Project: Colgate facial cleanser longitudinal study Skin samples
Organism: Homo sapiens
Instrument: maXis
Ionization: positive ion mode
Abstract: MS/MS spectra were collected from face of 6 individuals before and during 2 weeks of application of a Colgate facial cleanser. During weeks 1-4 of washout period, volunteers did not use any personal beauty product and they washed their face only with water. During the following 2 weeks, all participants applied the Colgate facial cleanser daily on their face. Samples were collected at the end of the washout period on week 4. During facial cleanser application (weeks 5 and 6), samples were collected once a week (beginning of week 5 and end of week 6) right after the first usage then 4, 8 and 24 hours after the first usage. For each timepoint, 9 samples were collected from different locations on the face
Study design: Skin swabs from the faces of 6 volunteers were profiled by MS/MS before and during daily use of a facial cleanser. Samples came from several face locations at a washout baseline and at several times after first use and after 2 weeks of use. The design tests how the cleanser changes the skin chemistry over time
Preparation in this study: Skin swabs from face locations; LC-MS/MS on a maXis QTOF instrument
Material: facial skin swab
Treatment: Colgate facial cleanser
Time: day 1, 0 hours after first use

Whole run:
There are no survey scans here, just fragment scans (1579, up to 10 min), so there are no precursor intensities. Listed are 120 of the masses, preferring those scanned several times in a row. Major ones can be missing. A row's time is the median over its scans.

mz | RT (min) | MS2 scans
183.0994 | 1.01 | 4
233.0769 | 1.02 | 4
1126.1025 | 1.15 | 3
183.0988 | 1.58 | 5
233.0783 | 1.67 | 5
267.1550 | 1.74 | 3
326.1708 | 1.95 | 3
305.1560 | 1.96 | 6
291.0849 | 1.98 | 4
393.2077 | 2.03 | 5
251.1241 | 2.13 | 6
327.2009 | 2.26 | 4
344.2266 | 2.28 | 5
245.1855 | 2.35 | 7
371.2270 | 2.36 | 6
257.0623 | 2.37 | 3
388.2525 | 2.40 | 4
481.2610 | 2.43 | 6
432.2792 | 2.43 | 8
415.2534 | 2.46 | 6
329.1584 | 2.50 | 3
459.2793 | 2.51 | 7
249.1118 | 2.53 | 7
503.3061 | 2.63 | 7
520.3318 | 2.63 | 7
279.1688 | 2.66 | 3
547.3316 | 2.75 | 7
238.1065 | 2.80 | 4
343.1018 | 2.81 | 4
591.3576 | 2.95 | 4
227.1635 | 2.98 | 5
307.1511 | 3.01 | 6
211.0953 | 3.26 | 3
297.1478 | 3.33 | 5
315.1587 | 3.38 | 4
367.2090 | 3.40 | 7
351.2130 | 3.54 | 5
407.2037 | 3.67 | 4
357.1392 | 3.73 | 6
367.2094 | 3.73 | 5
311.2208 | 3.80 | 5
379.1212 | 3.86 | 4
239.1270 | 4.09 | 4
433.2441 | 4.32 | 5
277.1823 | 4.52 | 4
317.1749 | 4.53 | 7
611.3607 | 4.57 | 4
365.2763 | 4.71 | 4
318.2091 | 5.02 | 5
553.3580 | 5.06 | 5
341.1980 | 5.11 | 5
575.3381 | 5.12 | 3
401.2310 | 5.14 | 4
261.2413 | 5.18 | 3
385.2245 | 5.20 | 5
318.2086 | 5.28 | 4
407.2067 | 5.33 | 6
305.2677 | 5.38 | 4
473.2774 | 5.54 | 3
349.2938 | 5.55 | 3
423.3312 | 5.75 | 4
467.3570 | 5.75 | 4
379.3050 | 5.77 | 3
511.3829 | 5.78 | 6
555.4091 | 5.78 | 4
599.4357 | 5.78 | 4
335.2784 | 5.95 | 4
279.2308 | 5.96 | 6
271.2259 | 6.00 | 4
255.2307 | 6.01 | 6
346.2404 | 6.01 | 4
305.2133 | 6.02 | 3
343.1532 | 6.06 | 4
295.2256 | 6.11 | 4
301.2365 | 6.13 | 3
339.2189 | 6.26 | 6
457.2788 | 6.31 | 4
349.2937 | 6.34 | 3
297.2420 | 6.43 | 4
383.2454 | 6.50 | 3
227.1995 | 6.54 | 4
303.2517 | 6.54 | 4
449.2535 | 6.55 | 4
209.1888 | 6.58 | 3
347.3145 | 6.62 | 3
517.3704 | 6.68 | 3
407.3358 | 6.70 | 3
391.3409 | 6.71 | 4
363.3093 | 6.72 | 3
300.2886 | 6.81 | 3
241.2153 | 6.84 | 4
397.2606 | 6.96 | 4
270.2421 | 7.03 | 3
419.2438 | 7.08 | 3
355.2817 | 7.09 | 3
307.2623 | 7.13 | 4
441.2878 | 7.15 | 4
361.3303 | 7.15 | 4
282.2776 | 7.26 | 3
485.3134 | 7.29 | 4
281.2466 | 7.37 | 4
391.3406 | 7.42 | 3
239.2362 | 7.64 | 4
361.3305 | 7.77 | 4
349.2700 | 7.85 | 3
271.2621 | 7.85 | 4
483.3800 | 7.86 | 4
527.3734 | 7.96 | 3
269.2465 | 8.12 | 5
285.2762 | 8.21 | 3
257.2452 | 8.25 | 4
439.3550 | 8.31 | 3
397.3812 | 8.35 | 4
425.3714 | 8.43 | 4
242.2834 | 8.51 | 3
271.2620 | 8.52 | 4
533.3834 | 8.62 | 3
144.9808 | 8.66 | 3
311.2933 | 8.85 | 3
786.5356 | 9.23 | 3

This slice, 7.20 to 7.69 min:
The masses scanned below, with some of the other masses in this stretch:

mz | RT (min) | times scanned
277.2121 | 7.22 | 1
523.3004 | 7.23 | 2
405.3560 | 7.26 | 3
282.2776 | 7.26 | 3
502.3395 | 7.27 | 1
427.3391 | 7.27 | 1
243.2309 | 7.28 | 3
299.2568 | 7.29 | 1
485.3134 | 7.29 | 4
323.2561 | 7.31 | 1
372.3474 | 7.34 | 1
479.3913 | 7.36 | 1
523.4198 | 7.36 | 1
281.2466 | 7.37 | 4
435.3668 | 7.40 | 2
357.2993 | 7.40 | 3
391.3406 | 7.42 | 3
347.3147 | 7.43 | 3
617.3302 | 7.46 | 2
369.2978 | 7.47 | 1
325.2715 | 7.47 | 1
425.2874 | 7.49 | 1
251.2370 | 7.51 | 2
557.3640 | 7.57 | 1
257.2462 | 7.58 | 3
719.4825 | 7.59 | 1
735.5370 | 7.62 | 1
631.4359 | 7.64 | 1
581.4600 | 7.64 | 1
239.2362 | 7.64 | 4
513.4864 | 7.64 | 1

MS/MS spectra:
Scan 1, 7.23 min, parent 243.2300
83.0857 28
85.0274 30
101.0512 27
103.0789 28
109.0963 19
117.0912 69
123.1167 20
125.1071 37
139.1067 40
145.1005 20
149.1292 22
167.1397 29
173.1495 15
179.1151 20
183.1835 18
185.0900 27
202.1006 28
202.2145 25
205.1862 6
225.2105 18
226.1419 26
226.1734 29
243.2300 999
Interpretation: Composition C15H31O2+; not identified further. This scan alone may not settle the call.

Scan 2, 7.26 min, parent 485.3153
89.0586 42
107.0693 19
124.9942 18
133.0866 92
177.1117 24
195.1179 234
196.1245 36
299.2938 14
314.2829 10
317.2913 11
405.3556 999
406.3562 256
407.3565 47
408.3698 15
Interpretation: Tentatively CCCCCCCCCCCCCCCOCCOCCOCCOCCOS(=O)(=O)O or a related isomer (C23H48O8S, [M+H]+). Estimated probability 0.52. Likely class: Organic sulfuric acids and derivatives.
Assigned peaks: m/z 405.3556 C23H49O5+; m/z 195.1179 C15H15+; m/z 133.0866 C6H13O3+; m/z 89.0586 C4H9O2+

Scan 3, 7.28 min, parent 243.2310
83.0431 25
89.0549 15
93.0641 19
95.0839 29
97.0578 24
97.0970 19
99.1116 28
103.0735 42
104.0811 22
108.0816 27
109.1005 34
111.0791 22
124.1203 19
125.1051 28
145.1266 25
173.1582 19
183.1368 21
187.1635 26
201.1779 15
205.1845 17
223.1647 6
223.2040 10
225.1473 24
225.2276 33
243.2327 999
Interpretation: Ion C15H31O2+, likely [M+H]+ of C15H30O2; structure open.

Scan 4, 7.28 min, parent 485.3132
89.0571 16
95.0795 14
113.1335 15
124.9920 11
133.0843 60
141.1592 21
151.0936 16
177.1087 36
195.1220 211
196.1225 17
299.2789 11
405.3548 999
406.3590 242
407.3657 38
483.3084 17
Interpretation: Tentatively CCCCCCCCCCCCCCCOCCOCCOCCOCCOS(=O)(=O)O or a related isomer (C23H48O8S, [M+H]+). Another ion of the same compound would help confirm this. Estimated probability 0.54.
Assigned peaks: m/z 405.3548 C23H49O5+; m/z 195.1220 C8H19O5+

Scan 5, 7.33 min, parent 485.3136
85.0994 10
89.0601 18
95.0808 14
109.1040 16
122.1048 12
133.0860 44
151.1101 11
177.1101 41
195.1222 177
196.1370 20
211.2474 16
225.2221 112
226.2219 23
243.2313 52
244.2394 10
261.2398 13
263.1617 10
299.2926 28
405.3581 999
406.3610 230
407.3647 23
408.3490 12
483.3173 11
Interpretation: Tentatively CCCCCCCCCCCCCCCOCCOCCOCCOCCOS(=O)(=O)O or a related isomer (C23H48O8S, [M+H]+). Estimated probability 0.51. Likely class: Organic sulfuric acids and derivatives.
Assigned peaks: m/z 405.3581 C23H49O5+; m/z 243.2313 C15H31O2+; m/z 225.2221 C15H29O+; m/z 195.1222 C8H19O5+; m/z 133.0860 C6H13O3+

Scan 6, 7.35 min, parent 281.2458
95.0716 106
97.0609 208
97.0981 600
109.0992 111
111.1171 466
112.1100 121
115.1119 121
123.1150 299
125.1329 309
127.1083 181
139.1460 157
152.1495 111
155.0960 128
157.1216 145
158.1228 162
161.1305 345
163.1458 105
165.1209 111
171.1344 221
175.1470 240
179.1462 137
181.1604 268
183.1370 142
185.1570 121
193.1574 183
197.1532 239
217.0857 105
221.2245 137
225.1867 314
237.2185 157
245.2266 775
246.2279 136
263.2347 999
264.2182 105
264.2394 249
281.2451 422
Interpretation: Composition C18H33O2+; not identified further.

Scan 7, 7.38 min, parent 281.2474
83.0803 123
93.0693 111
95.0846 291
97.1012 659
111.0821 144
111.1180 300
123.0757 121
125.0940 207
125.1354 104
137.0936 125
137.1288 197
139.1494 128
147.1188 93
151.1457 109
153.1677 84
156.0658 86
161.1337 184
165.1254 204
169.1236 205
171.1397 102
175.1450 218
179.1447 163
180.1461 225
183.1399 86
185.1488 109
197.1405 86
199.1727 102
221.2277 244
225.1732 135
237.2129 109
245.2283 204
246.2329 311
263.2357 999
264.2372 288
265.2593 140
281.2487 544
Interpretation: Composition C18H33O2+; not identified further. This scan alone may not settle the call.

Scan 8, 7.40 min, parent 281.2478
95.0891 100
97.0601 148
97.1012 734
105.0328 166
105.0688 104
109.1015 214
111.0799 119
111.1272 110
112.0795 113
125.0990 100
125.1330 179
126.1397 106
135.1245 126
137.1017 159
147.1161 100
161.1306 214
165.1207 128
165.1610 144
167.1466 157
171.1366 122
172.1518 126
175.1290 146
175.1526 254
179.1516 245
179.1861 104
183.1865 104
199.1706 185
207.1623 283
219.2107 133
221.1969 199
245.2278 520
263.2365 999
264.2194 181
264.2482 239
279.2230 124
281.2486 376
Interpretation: Composition C18H33O2+; not identified further.

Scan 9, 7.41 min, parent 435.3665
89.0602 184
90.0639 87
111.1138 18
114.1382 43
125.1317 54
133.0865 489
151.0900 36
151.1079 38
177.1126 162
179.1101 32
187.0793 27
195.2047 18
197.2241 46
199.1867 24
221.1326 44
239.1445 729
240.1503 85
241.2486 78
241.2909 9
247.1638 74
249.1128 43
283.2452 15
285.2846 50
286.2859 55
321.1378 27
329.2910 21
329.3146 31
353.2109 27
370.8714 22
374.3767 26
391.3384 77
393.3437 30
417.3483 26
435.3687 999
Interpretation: Ion C24H51O6+, likely [M+H]+ of C24H50O6; structure open.

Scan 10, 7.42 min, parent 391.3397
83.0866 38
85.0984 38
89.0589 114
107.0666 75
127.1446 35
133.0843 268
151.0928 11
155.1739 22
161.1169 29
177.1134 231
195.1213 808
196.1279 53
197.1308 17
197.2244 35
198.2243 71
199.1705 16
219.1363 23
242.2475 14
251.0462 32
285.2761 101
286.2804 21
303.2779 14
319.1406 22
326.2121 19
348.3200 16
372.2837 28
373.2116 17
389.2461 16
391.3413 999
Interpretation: Ion C22H47O5+, likely [M+H]+ of C22H46O5; structure open. This scan alone may not settle the call. Estimated probability 0.89.
Assigned peaks: m/z 391.3413 precursor; m/z 285.2761 C18H37O2+; m/z 197.2244 C14H29+; m/z 195.1213 C8H19O5+; m/z 83.0866 C6H11+
Possible structures for C22H46O5 [M+H]+ (probability): 2-[2-[2-(2-tetradecoxyethoxy)ethoxy]ethoxy]ethanol, CCCCCCCCCCCCCCOCCOCCOCCOCCO, p=0.47; not listed, p=0.53

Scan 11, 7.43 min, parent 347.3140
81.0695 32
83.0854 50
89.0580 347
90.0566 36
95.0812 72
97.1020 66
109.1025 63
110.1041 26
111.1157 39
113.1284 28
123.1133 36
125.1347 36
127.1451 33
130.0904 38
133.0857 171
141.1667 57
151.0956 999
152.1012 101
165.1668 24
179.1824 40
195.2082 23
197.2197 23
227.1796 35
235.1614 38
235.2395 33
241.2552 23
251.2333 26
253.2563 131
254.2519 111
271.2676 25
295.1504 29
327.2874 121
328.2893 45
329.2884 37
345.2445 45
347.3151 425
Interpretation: Ion C20H43O4+, likely [M+H]+ of C20H42O4; structure open. This scan alone may not settle the call. Estimated probability 0.86.
Assigned peaks: m/z 347.3151 precursor; m/z 151.0956 C6H15O4+; m/z 97.1020 C7H13+; m/z 83.0854 C6H11+
Possible structures for C20H42O4 [M+H]+ (probability): 2-[2-(2-tetradecoxyethoxy)ethoxy]ethanol, CCCCCCCCCCCCCCOCCOCCOCCO, p=0.31; 2-[2-(2-tetradecan-5-yloxyethoxy)ethoxy]ethanol, CCCCCCCCCC(CCCC)OCCOCCOCCO, p=0.05; 2-[2-(2-tetradecan-7-yloxyethoxy)ethoxy]ethanol, CCCCCCCC(CCCCCC)OCCOCCOCCO, p=0.04; 1-[2-[2-(2-hexoxyethoxy)ethoxy]ethoxy]octane, CCCCCCCCOCCOCCOCCOCCCCCC, p=0.04; 1-[2-[2-(2-heptoxyethoxy)ethoxy]ethoxy]heptane, CCCCCCCOCCOCCOCCOCCCCCCC, p=0.03; not listed, p=0.53

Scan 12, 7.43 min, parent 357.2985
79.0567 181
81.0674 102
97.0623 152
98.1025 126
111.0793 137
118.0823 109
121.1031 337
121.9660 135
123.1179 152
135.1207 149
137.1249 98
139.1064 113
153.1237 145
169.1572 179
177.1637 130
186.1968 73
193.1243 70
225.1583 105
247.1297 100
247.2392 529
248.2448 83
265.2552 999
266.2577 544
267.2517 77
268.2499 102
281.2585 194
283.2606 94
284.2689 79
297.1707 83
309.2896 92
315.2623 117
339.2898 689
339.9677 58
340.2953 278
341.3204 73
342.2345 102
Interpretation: Precursor loses H2O to 339.2898. Low-mass fragments fit 123.1179 C9H15+.

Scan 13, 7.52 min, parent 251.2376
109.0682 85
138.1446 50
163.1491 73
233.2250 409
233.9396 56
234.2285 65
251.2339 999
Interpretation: Candidate ion formulas, none certain: C17H31O+, score 0.92. If C17H31O+: fragments: 233.2250 C17H29+, 163.1491 C12H19+.

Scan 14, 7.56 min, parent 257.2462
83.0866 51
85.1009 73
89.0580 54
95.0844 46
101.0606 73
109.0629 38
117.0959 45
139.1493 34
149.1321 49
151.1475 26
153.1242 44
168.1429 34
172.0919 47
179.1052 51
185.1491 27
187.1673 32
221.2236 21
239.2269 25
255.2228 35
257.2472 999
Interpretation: Ion C16H33O2+, likely [M+H]+ of C16H32O2; structure open.

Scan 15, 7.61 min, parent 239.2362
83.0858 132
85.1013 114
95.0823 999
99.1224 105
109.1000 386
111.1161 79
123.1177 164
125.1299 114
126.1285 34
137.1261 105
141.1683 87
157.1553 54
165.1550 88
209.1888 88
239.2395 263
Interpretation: Composition C16H31O+; not identified further. This scan alone may not settle the call. Some main peaks are unassigned, so the spectrum may be mixed.

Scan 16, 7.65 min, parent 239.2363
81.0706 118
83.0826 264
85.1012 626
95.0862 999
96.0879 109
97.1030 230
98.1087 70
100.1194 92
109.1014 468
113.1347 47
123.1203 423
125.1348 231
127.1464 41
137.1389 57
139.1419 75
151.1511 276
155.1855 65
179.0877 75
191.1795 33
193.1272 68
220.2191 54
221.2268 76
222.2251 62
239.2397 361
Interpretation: Ion C16H31O+, likely [M+H-H2O]+ of C16H32O2; structure open. This scan alone may not settle the call. Estimated probability 0.85.
Assigned peaks: m/z 221.2268 C16H29+; m/z 109.1014 C8H13+; m/z 95.0862 C7H11+; m/z 85.1012 C6H13+; m/z 81.0706 C6H9+
Possible structures for C16H32O2 [M+H-H2O]+ (probability): Palmitic acid, CCCCCCCCCCCCCCCC(=O)O, p=0.42; 2,3-dimethyltetradecanoic acid, CCCCCCCCCCCC(C)C(C)C(=O)O, p=0.03; not listed, p=0.55

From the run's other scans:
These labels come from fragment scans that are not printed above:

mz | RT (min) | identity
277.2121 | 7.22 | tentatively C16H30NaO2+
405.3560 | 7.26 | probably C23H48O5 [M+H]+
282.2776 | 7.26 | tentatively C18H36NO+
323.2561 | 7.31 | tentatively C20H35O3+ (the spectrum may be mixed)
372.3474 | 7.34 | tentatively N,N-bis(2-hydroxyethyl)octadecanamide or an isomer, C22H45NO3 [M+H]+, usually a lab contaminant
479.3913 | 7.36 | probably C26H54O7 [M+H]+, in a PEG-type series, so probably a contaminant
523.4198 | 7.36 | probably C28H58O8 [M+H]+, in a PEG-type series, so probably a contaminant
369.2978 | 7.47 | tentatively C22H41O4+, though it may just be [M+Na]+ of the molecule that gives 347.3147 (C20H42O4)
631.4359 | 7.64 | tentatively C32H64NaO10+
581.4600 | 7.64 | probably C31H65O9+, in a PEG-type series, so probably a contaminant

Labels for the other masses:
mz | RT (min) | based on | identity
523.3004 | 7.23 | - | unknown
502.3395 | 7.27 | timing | probably [M+NH4]+ of the molecule that gives 485.3134 (tentatively CCCCCCCCCCCCCCCOCCOCCOCCOCCOS(=O)(=O)O or an isomer), usually a lab contaminant
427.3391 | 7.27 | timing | probably [M+Na]+ of the molecule that gives 405.3560 (C23H48O5)
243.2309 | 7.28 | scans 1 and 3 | probably C15H30O2 [M+H]+
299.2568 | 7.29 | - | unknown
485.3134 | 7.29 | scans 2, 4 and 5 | tentatively CCCCCCCCCCCCCCCOCCOCCOCCOCCOS(=O)(=O)O or an isomer, C23H48O8S [M+H]+, usually a lab contaminant
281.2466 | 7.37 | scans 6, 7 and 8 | probably C18H33O2+
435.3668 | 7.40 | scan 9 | probably C24H50O6 [M+H]+, in a PEG-type series, so probably a contaminant
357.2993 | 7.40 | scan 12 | unknown
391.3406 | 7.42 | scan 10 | probably C22H46O5 [M+H]+, in a PEG-type series, so probably a contaminant
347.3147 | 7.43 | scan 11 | probably C20H42O4 [M+H]+, in a PEG-type series, so probably a contaminant
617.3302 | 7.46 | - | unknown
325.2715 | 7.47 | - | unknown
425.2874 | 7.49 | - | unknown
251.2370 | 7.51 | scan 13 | unknown
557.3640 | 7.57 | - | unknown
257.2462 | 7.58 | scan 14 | probably C16H32O2 [M+H]+
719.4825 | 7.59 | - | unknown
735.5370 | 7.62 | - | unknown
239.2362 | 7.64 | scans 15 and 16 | probably C16H32O2 [M+H-H2O]+
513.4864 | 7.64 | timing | probably [2M+H]+ of the molecule that gives 257.2462 (C16H32O2)

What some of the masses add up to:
- At 7.26 min, 2 masses probably come from one molecule, C23H48O5: 405.3560 [M+H]+ and 427.3391 [M+Na]+.
- At 7.29 min, 2 masses probably come from one molecule, tentatively CCCCCCCCCCCCCCCOCCOCCOCCOCCOS(=O)(=O)O or an isomer (C23H48O8S), usually a lab contaminant: 485.3134 [M+H]+ and 502.3395 [M+NH4]+.
- At 7.58 min, 2 masses probably come from one molecule, C16H32O2: 257.2462 [M+H]+ and 513.4864 [2M+H]+.